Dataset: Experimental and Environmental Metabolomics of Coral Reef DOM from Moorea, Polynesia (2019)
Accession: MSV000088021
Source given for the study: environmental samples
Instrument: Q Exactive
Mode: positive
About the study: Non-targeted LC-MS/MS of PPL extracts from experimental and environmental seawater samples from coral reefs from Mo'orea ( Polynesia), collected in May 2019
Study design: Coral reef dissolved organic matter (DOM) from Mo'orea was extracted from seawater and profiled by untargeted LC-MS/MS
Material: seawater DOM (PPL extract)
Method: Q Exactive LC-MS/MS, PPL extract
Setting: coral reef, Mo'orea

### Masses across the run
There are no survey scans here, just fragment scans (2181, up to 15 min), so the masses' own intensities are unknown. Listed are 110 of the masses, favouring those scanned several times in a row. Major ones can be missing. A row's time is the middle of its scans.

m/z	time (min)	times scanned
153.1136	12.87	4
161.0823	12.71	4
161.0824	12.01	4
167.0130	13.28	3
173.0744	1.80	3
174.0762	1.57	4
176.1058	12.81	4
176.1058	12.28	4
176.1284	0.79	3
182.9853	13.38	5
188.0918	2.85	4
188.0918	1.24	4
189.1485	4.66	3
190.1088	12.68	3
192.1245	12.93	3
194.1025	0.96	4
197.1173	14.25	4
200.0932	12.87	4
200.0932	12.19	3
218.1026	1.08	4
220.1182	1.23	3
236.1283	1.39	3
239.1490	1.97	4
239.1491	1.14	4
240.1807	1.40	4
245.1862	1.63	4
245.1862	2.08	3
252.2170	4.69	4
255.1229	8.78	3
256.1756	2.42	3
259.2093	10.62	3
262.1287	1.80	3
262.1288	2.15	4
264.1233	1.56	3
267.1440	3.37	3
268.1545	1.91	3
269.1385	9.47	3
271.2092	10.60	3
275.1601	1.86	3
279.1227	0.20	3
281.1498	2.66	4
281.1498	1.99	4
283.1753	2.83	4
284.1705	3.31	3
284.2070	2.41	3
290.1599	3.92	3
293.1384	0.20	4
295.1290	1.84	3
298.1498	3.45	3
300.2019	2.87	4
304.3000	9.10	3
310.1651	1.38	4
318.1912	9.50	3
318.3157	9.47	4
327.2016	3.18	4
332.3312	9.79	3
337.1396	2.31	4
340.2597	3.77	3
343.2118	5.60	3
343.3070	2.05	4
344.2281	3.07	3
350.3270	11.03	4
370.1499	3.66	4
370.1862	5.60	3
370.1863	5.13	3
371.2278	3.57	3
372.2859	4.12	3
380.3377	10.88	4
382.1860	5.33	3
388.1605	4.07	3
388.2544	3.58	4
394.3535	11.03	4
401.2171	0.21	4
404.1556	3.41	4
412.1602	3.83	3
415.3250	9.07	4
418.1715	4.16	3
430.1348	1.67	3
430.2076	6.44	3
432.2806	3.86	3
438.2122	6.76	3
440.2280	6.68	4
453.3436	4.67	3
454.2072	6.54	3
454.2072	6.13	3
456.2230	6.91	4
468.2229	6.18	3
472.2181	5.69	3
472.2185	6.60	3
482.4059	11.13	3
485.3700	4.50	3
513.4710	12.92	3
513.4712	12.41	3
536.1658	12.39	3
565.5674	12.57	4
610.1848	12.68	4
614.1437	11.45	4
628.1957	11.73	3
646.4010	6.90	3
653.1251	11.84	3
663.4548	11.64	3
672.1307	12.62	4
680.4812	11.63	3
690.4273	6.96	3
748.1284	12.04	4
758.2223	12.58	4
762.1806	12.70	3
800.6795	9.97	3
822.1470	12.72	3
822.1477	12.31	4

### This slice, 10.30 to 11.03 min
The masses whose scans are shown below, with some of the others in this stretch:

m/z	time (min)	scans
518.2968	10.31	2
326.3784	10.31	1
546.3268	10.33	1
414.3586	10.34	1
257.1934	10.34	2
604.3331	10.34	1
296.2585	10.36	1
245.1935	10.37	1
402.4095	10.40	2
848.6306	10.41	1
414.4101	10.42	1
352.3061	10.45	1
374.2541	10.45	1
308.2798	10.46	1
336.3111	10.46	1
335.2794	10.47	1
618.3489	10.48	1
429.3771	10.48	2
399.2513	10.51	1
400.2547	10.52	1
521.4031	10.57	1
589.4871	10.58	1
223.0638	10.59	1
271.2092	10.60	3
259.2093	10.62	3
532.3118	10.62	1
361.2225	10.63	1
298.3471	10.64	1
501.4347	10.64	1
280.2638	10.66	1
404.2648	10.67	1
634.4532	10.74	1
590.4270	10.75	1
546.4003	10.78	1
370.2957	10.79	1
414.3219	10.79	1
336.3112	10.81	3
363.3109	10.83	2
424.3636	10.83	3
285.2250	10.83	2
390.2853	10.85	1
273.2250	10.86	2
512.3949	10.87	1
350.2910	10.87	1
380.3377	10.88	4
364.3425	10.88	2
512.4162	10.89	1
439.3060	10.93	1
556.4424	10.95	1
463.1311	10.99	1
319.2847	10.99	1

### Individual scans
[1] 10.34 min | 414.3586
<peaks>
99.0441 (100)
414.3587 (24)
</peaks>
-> Composition C24H48NO4+; not identified further.
Fragment ions:
m/z 99.0441 C5H7O2+
m/z 414.3587 C24H48NO4+ precursor

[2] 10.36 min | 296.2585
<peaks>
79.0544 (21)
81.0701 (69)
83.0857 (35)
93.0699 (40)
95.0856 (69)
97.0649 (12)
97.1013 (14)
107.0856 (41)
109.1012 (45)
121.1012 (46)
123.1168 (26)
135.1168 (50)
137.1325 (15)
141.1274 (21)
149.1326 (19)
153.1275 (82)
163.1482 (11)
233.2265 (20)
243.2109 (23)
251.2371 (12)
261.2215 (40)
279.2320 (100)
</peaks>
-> Composition C18H34NO2+; not identified further.
Fragment ions:
m/z 79.0544 C6H7+
m/z 81.0701 C6H9+
m/z 83.0857 C6H11+
m/z 93.0699 C7H9+
m/z 95.0856 C7H11+
m/z 97.0649 C6H9O+
m/z 97.1013 C7H13+
m/z 107.0856 C8H11+
m/z 109.1012 C8H13+
m/z 121.1012 C9H13+
m/z 123.1168 C9H15+
m/z 135.1168 C10H15+
m/z 137.1325 C10H17+
m/z 141.1274 C9H17O+
m/z 149.1326 C11H17+
m/z 153.1275 C10H17O+
m/z 163.1482 C12H19+
m/z 233.2265 C17H29+ loss of CH5NO2
m/z 243.2109 C18H27+ loss of 2 H2O + NH3
m/z 251.2371 C17H31O+ loss of CH3NO
m/z 261.2215 C18H29O+ loss of H2O + NH3
m/z 279.2320 C18H31O2+ loss of NH3

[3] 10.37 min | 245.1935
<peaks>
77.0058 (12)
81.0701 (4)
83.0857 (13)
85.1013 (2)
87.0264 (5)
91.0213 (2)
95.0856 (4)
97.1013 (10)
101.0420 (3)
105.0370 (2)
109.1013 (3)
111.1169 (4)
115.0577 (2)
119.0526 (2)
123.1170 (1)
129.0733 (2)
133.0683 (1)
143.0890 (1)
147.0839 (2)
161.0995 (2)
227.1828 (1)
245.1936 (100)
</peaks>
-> C14H29OS+; most likely C14H28OS as [M+H]+. No structure assigned.
Fragment ions:
m/z 77.0058 C2H5OS+
m/z 81.0701 C6H9+
m/z 83.0857 C6H11+
m/z 85.1013 C6H13+
m/z 87.0264 C4H7S+
m/z 91.0213 C3H7OS+
m/z 95.0856 C7H11+
m/z 97.1013 C7H13+
m/z 101.0420 C5H9S+
m/z 105.0370 C4H9OS+
m/z 109.1013 C8H13+
m/z 111.1169 C8H15+
m/z 115.0577 C6H11S+
m/z 119.0526 C5H11OS+
m/z 123.1170 C9H15+
m/z 129.0733 C7H13S+
m/z 133.0683 C6H13OS+
m/z 143.0890 C8H15S+
m/z 147.0839 C7H15OS+ loss of C7H14
m/z 161.0995 C8H17OS+ loss of C6H12
m/z 227.1828 C14H27S+ loss of H2O
m/z 245.1936 C14H29OS+ precursor

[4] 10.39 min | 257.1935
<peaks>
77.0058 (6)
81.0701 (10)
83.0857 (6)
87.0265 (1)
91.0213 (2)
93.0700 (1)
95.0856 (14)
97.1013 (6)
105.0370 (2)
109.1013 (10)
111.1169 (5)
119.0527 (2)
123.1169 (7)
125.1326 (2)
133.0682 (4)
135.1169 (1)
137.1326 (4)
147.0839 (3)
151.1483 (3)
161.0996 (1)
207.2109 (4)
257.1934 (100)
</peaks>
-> C15H29OS+; most likely C15H28OS as [M+H]+. No structure assigned.
Fragment ions:
m/z 77.0058 C2H5OS+
m/z 81.0701 C6H9+
m/z 83.0857 C6H11+
m/z 87.0265 C4H7S+
m/z 91.0213 C3H7OS+
m/z 93.0700 C7H9+
m/z 95.0856 C7H11+
m/z 97.1013 C7H13+
m/z 105.0370 C4H9OS+
m/z 109.1013 C8H13+
m/z 111.1169 C8H15+
m/z 119.0527 C5H11OS+
m/z 123.1169 C9H15+
m/z 125.1326 C9H17+
m/z 133.0682 C6H13OS+
m/z 135.1169 C10H15+
m/z 137.1326 C10H17+
m/z 147.0839 C7H15OS+
m/z 151.1483 C11H19+
m/z 161.0996 C8H17OS+ loss of C7H12
m/z 207.2109 C15H27+ loss of H2OS
m/z 257.1934 C15H29OS+ precursor

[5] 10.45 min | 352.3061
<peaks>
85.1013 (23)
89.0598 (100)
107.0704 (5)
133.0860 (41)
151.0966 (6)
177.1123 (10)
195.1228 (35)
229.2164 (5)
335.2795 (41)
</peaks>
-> C18H42NO5+; most likely C18H38O5 as [M+NH4]+. No structure assigned.
Chance of each structure for C18H38O5 [M+NH4]+:
37% 2-[2-[2-(2-decoxyethoxy)ethoxy]ethoxy]ethanol, CCCCCCCCCCOCCOCCOCCOCCO
5% 2-[2-[2-[2-(8-methylnonoxy)ethoxy]ethoxy]ethoxy]ethanol, CC(C)CCCCCCCOCCOCCOCCOCCO
58% something else
Fragment ions:
m/z 85.1013 C6H13+
m/z 107.0704 C4H11O3+
m/z 151.0966 C6H15O4+
m/z 195.1228 C8H19O5+
m/z 335.2795 C18H39O5+ loss of NH3

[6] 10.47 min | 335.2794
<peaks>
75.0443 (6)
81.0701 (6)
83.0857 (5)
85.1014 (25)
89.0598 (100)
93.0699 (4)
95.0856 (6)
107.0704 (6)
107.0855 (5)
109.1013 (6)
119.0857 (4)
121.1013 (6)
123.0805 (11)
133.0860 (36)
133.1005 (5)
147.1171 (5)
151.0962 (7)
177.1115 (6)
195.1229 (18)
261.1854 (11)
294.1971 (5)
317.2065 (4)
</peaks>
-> Appears at about the same time as scan 5, and together they fit one molecule, C18H38O5, as [M+NH4]+ there and [M+H]+ here. That would make the ion C18H39O5+.
Fragment ions:
m/z 75.0443 C3H7O2+
m/z 81.0701 C6H9+
m/z 83.0857 C6H11+
m/z 85.1014 C6H13+
m/z 93.0699 C7H9+
m/z 95.0856 C7H11+
m/z 107.0704 C4H11O3+
m/z 107.0855 C8H11+
m/z 109.1013 C8H13+
m/z 119.0857 C9H11+
m/z 121.1013 C9H13+
m/z 123.0805 C8H11O+
m/z 133.1005 C10H13+
m/z 147.1171 C11H15+
m/z 151.0962 C6H15O4+
m/z 195.1229 C8H19O5+

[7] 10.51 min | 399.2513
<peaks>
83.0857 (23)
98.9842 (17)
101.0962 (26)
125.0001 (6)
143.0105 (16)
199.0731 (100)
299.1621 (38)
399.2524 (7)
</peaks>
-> Neutral formula C18H39O7P ([M+H]+); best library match Tri(butoxyethyl)phosphate, SMILES CCCCOCCOP(=O)(OCCOCCCC)OCCOCCCC.
Fragment ions:
m/z 83.0857 C6H11+
m/z 98.9842 H4O4P+
m/z 101.0962 C6H13O+ (*CCOCCCC)
m/z 125.0001 C2H6O4P+
m/z 143.0105 C2H8O5P+
m/z 199.0731 C6H16O5P+
m/z 299.1621 C12H28O6P+ (*OP(=O)(OCCOCCCC)OCCOCCCC)
m/z 399.2524 C18H40O7P+ precursor

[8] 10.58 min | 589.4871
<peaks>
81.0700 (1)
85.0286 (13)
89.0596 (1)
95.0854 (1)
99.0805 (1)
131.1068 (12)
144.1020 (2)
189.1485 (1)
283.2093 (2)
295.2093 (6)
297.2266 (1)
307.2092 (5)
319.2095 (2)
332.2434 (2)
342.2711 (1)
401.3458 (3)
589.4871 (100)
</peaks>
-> Formula only (level 4): C34H68O5S, [M+H]+.
Fragment ions:
m/z 81.0700 C6H9+
m/z 85.0286 C4H5O2+
m/z 95.0854 C7H11+
m/z 99.0805 C6H11O+
m/z 131.1068 C7H15O2+
m/z 189.1485 C10H21O3+
m/z 283.2093 C17H31OS+
m/z 295.2093 C18H31OS+
m/z 307.2092 C19H31OS+
m/z 319.2095 C20H31OS+
m/z 401.3458 C24H49O2S+
m/z 589.4871 C34H69O5S+ precursor

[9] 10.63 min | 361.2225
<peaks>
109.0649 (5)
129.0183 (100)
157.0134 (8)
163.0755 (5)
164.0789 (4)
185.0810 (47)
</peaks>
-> [M+H]+ of C18H32O7: Tributyl citrate, CCCCOC(=O)CC(O)(CC(=O)OCCCC)C(=O)OCCCC, or an isomer much like it.
Chance of each structure for C18H32O7 [M+H]+:
29% Tributyl citrate, CCCCOC(=O)CC(O)(CC(=O)OCCCC)C(=O)OCCCC
4% tris(2-methylpropyl) 2-hydroxypropane-1,2,3-tricarboxylate, CC(C)COC(=O)CC(O)(CC(=O)OCC(C)C)C(=O)OCC(C)C
67% something else
Fragment ions:
m/z 109.0649 C7H9O+
m/z 129.0183 C5H5O4+
m/z 157.0134 C6H5O5+
m/z 163.0755 C10H11O2+
m/z 185.0810 C9H13O4+

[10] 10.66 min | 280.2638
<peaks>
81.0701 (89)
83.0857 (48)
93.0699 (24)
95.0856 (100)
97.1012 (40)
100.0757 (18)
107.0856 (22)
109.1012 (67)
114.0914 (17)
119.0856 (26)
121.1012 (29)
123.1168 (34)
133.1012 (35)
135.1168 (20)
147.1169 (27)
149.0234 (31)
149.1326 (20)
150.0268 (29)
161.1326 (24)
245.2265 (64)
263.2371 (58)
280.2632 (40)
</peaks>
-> Composition C18H34NO+; not identified further.
Fragment ions:
m/z 81.0701 C6H9+
m/z 83.0857 C6H11+
m/z 93.0699 C7H9+
m/z 95.0856 C7H11+
m/z 97.1012 C7H13+
m/z 100.0757 C5H10NO+
m/z 107.0856 C8H11+
m/z 109.1012 C8H13+
m/z 114.0914 C6H12NO+
m/z 119.0856 C9H11+
m/z 121.1012 C9H13+
m/z 123.1168 C9H15+
m/z 133.1012 C10H13+
m/z 135.1168 C10H15+
m/z 147.1169 C11H15+
m/z 149.1326 C11H17+
m/z 245.2265 C18H29+ loss of H2O + NH3
m/z 263.2371 C18H31O+ loss of NH3
m/z 280.2632 C18H34NO+ precursor

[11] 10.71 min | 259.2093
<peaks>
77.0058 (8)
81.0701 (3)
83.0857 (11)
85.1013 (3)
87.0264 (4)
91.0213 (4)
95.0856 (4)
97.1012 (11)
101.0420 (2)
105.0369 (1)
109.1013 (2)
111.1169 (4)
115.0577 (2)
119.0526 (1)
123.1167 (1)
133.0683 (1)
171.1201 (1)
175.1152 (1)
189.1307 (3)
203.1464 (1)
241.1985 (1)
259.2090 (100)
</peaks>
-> Composition C15H31OS+; not identified further.
Fragment ions:
m/z 77.0058 C2H5OS+
m/z 81.0701 C6H9+
m/z 83.0857 C6H11+
m/z 85.1013 C6H13+
m/z 87.0264 C4H7S+
m/z 91.0213 C3H7OS+
m/z 95.0856 C7H11+
m/z 97.1012 C7H13+
m/z 101.0420 C5H9S+
m/z 105.0369 C4H9OS+
m/z 109.1013 C8H13+
m/z 111.1169 C8H15+
m/z 115.0577 C6H11S+
m/z 119.0526 C5H11OS+
m/z 123.1167 C9H15+
m/z 133.0683 C6H13OS+
m/z 171.1201 C10H19S+ loss of C5H12O
m/z 175.1152 C9H19OS+ loss of C6H12
m/z 189.1307 C10H21OS+ loss of C5H10
m/z 203.1464 C11H23OS+ loss of C4H8
m/z 241.1985 C15H29S+ loss of H2O
m/z 259.2090 C15H31OS+ precursor

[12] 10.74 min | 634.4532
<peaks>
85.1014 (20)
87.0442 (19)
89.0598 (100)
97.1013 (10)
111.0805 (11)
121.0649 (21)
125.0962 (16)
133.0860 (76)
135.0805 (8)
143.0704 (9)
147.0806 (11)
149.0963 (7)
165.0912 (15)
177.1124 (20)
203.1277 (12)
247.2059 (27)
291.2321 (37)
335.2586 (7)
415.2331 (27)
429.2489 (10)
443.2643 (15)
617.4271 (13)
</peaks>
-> Level 3: C33H60O10 | [M+NH4]+ | Nonoxynol-9 or isomer | CCCCCCCCCc1ccc(OCCOCCOCCOCCOCCOCCOCCOCCOCCO)cc1.
Fragment ions:
m/z 85.1014 C6H13+
m/z 87.0442 C4H7O2+
m/z 89.0598 C4H9O2+
m/z 121.0649 C8H9O+
m/z 133.0860 C6H13O3+
m/z 135.0805 C9H11O+
m/z 147.0806 C10H11O+
m/z 149.0963 C10H13O+
m/z 165.0912 C10H13O2+
m/z 177.1124 C8H17O4+
m/z 247.2059 C17H27O+
m/z 291.2321 C19H31O2+
m/z 335.2586 C21H35O3+
m/z 617.4271 C33H61O10+ loss of NH3

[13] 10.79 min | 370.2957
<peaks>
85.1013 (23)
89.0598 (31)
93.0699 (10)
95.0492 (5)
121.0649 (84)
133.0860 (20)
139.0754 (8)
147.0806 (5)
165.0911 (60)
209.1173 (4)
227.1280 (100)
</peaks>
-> C21H40NO4+; most likely C21H36O4 as [M+NH4]+. No structure assigned. Likely class: Phenol ethers.
Chance of each structure for C21H36O4 [M+NH4]+:
29% CCCCCCC(C)(C)c1ccc(OCCOCCOCCO)cc1
71% something else
Fragment ions:
m/z 85.1013 C6H13+
m/z 93.0699 C7H9+
m/z 95.0492 C6H7O+
m/z 121.0649 C8H9O+
m/z 139.0754 C8H11O2+
m/z 147.0806 C10H11O+
m/z 165.0911 C10H13O2+
m/z 227.1280 C12H19O4+

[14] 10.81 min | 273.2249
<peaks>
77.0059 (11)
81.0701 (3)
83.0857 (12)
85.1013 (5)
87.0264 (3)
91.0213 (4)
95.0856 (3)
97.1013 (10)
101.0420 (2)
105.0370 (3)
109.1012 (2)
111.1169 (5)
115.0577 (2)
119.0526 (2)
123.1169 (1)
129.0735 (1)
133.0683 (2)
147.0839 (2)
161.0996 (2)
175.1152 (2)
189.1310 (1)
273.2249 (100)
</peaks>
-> C16H33OS+; most likely C16H32OS as [M+H]+. No structure assigned.
Fragment ions:
m/z 77.0059 C2H5OS+
m/z 81.0701 C6H9+
m/z 83.0857 C6H11+
m/z 85.1013 C6H13+
m/z 87.0264 C4H7S+
m/z 91.0213 C3H7OS+
m/z 95.0856 C7H11+
m/z 97.1013 C7H13+
m/z 101.0420 C5H9S+
m/z 105.0370 C4H9OS+
m/z 109.1012 C8H13+
m/z 111.1169 C8H15+
m/z 115.0577 C6H11S+
m/z 119.0526 C5H11OS+
m/z 123.1169 C9H15+
m/z 129.0735 C7H13S+
m/z 133.0683 C6H13OS+
m/z 147.0839 C7H15OS+
m/z 161.0996 C8H17OS+
m/z 175.1152 C9H19OS+ loss of C7H14
m/z 189.1310 C10H21OS+ loss of C6H12
m/z 273.2249 C16H33OS+ precursor

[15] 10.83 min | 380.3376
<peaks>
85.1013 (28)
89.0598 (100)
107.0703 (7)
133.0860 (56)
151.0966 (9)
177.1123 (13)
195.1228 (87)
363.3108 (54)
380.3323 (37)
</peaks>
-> [M+NH4]+ of C20H42O5; probably 3,6,9,12-Tetraoxatetracosan-1-ol, CCCCCCCCCCCCOCCOCCOCCOCCO or a near isomer. Likely class: Organooxygen compounds.
Fragment ions:
m/z 85.1013 C6H13+
m/z 107.0703 C4H11O3+
m/z 151.0966 C6H15O4+
m/z 195.1228 C8H19O5+
m/z 363.3108 C20H43O5+ loss of NH3

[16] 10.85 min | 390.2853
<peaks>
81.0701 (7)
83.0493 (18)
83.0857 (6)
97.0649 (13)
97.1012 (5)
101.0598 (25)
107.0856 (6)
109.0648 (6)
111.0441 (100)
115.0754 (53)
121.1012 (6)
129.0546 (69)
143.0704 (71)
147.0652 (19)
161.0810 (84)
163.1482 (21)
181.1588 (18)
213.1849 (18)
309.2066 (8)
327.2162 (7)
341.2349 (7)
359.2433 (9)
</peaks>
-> C20H40NO6+; most likely C20H36O6 as [M+NH4]+. No structure assigned. Likely class: Fatty Acyls.
Fragment ions:
m/z 81.0701 C6H9+
m/z 83.0493 C5H7O+
m/z 83.0857 C6H11+
m/z 97.0649 C6H9O+
m/z 97.1012 C7H13+
m/z 101.0598 C5H9O2+
m/z 107.0856 C8H11+
m/z 109.0648 C7H9O+
m/z 111.0441 C6H7O2+
m/z 115.0754 C6H11O2+
m/z 121.1012 C9H13+
m/z 129.0546 C6H9O3+
m/z 143.0704 C7H11O3+
m/z 147.0652 C6H11O4+
m/z 161.0810 C7H13O4+
m/z 163.1482 C12H19+
m/z 181.1588 C12H21O+
m/z 213.1849 C13H25O2+
m/z 309.2066 C18H29O4+
m/z 327.2162 C18H31O5+
m/z 359.2433 C19H35O6+ loss of CH5N

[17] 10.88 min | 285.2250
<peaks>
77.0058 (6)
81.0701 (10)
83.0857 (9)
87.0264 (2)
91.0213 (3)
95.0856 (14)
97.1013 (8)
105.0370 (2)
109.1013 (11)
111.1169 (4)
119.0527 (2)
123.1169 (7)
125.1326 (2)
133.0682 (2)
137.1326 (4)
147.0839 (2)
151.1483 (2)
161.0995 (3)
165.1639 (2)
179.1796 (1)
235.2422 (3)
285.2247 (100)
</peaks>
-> C17H33OS+; most likely C17H32OS as [M+H]+. No structure assigned.
Fragment ions:
m/z 77.0058 C2H5OS+
m/z 81.0701 C6H9+
m/z 83.0857 C6H11+
m/z 87.0264 C4H7S+
m/z 91.0213 C3H7OS+
m/z 95.0856 C7H11+
m/z 97.1013 C7H13+
m/z 105.0370 C4H9OS+
m/z 109.1013 C8H13+
m/z 111.1169 C8H15+
m/z 119.0527 C5H11OS+
m/z 123.1169 C9H15+
m/z 125.1326 C9H17+
m/z 133.0682 C6H13OS+
m/z 137.1326 C10H17+
m/z 147.0839 C7H15OS+
m/z 151.1483 C11H19+
m/z 161.0995 C8H17OS+
m/z 165.1639 C12H21+
m/z 179.1796 C13H23+
m/z 235.2422 C17H31+ loss of H2OS
m/z 285.2247 C17H33OS+ precursor

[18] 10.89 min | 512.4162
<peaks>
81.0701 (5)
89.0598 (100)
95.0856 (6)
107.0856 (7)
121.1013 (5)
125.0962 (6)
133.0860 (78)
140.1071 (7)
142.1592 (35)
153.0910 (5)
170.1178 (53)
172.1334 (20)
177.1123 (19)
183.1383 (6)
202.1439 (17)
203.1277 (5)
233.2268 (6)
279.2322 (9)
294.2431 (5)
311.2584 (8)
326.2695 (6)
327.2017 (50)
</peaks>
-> Composition C26H58NO8+; not identified further.
Fragment ions:
m/z 81.0701 C6H9+
m/z 89.0598 C4H9O2+
m/z 95.0856 C7H11+
m/z 107.0856 C8H11+
m/z 121.1013 C9H13+
m/z 125.0962 C8H13O+
m/z 133.0860 C6H13O3+
m/z 153.0910 C9H13O2+
m/z 170.1178 C9H16NO2+
m/z 172.1334 C9H18NO2+
m/z 177.1123 C8H17O4+
m/z 183.1383 C11H19O2+
m/z 202.1439 C10H20NO3+
m/z 203.1277 C10H19O4+
m/z 233.2268 C17H29+
m/z 279.2322 C18H31O2+
m/z 327.2017 C14H31O8+

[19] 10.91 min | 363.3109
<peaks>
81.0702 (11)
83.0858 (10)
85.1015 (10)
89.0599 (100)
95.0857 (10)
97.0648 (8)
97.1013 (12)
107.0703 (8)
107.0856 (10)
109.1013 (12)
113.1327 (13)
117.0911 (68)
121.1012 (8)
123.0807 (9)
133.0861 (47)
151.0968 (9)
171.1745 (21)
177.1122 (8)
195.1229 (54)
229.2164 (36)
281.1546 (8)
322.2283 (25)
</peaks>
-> Comes out with scan 15, and the two masses fit one molecule, C20H42O5, as [M+NH4]+ there and [M+H]+ here. That would make the ion C20H43O5+.
Fragment ions:
m/z 81.0702 C6H9+
m/z 83.0858 C6H11+
m/z 85.1015 C6H13+
m/z 95.0857 C7H11+
m/z 97.0648 C6H9O+
m/z 97.1013 C7H13+
m/z 107.0703 C4H11O3+
m/z 107.0856 C8H11+
m/z 109.1013 C8H13+
m/z 113.1327 C8H17+
m/z 117.0911 C6H13O2+
m/z 121.1012 C9H13+
m/z 123.0807 C8H11O+
m/z 151.0968 C6H15O4+
m/z 171.1745 C11H23O+
m/z 195.1229 C8H19O5+
m/z 229.2164 C14H29O2+

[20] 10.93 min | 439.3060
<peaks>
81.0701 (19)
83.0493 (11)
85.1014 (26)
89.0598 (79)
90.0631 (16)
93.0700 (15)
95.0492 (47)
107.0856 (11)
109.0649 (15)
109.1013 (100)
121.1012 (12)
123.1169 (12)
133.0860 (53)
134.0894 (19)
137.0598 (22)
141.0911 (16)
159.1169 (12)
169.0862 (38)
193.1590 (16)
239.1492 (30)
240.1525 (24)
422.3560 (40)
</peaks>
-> C25H43O6+; most likely C25H42O6 as [M+H]+. No structure assigned.
Fragment ions:
m/z 81.0701 C6H9+
m/z 83.0493 C5H7O+
m/z 85.1014 C6H13+
m/z 93.0700 C7H9+
m/z 95.0492 C6H7O+
m/z 107.0856 C8H11+
m/z 109.0649 C7H9O+
m/z 109.1013 C8H13+
m/z 121.1012 C9H13+
m/z 123.1169 C9H15+
m/z 137.0598 C8H9O2+
m/z 141.0911 C8H13O2+
m/z 159.1169 C12H15+
m/z 169.0862 C9H13O3+
m/z 193.1590 C13H21O+
m/z 239.1492 C10H23O6+

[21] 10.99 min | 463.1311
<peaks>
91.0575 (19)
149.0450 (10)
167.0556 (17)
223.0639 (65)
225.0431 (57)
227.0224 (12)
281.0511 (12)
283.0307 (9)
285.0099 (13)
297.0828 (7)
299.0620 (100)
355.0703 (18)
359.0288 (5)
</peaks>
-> [M+H-2H2O]+ of C23H25F3N2O5S; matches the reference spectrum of CC1CN(c2ccc(OC(F)(F)F)cc2)CC(C)N1S(=O)(=O)c1cccc2c1CC(C(=O)O)C2.
Fragment ions:
m/z 91.0575 C4H11S+
m/z 299.0620 C16H9F2N2O2+
m/z 359.0288 C17H9F2N2O3S+

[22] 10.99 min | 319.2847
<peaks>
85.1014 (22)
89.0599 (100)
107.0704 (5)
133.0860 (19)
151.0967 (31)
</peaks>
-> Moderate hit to Triethylene Glycol Monododecyl Ether, CCCCCCCCCCCCOCCOCCOCCO; C18H38O4 as [M+H]+. The formula is firmer than the structure. Chain, branch and double-bond positions are not determined.
Fragment ions:
m/z 85.1014 C6H13+
m/z 107.0704 C4H11O3+
m/z 151.0967 C6H15O4+

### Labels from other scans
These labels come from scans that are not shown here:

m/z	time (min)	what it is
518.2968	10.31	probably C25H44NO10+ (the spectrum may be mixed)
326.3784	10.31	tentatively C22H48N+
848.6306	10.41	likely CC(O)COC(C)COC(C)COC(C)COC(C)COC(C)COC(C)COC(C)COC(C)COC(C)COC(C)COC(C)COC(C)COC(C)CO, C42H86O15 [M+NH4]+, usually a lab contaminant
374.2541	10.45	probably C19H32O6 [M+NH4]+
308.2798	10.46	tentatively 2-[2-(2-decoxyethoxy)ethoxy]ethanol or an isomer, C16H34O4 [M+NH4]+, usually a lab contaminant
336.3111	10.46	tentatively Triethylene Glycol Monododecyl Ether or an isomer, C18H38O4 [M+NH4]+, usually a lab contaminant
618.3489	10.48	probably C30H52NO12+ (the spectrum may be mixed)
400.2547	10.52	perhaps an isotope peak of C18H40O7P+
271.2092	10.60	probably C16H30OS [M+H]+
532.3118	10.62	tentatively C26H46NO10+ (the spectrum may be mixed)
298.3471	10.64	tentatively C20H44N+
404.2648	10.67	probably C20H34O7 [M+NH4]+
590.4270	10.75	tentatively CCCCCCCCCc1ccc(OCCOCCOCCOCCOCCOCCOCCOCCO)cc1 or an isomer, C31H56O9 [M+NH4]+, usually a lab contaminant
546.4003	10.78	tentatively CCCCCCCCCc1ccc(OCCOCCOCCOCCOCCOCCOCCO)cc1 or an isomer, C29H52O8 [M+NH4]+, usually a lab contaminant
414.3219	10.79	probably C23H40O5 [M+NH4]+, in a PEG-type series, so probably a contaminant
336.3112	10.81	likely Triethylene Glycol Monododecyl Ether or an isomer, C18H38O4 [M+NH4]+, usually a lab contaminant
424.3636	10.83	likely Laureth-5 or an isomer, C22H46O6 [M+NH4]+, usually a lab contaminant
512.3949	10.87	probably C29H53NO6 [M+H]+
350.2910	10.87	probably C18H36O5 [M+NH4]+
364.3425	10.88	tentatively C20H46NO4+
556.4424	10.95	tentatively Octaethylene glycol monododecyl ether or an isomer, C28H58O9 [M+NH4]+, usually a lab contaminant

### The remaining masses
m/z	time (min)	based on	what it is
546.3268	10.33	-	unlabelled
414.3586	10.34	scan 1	C24H48NO4+
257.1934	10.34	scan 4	probably C15H28OS [M+H]+
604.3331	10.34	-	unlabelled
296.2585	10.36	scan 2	C18H34NO2+
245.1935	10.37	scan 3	probably C14H28OS [M+H]+
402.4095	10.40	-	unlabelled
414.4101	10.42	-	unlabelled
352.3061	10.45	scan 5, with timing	probably [M+NH4]+ of the molecule that gives 335.2794 (C18H38O5)
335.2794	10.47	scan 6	probably C18H38O5 [M+H]+
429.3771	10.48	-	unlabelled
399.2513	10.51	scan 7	putatively Tri(butoxyethyl)phosphate, C18H39O7P [M+H]+, usually a lab contaminant
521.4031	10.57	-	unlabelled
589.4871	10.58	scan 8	probably C34H68O5S [M+H]+
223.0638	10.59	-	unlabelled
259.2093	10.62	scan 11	C15H31OS+
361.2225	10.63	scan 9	Tributyl citrate or an isomer, C18H32O7 [M+H]+, usually a lab contaminant
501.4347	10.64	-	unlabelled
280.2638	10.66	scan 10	C18H34NO+
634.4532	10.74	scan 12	tentatively Nonoxynol-9 or an isomer, C33H60O10 [M+NH4]+, usually a lab contaminant
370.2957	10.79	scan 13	probably C21H36O4 [M+NH4]+, in a PEG-type series, so probably a contaminant
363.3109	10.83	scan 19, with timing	probably [M+H]+ of the molecule that gives 380.3377 (likely 3,6,9,12-Tetraoxatetracosan-1-ol or an isomer), usually a lab contaminant
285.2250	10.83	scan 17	probably C17H32OS [M+H]+
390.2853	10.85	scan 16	probably C20H36O6 [M+NH4]+
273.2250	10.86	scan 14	probably C16H32OS [M+H]+
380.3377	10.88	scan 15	likely 3,6,9,12-Tetraoxatetracosan-1-ol or an isomer, C20H42O5 [M+NH4]+, usually a lab contaminant
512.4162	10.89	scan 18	C26H58NO8+, in a PEG-type series, so probably a contaminant
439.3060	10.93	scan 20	probably C25H42O6 [M+H]+
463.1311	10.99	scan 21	putatively CC1CN(c2ccc(OC(F)(F)F)cc2)CC(C)N1S(=O)(=O)c1cccc2c1CC(C(=O)O)C2, C23H25F3N2O5S [M+H-2H2O]+
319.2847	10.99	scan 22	tentatively Triethylene Glycol Monododecyl Ether or an isomer, C18H38O4 [M+H]+, usually a lab contaminant

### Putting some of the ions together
- At 10.47 min, 2 masses probably come from one molecule, C18H38O5: 335.2794 [M+H]+ and 352.3061 [M+NH4]+.
- At 10.88 min, 2 masses probably come from one molecule, likely 3,6,9,12-Tetraoxatetracosan-1-ol or an isomer (C20H42O5), usually a lab contaminant: 380.3377 [M+NH4]+ and 363.3109 [M+H]+.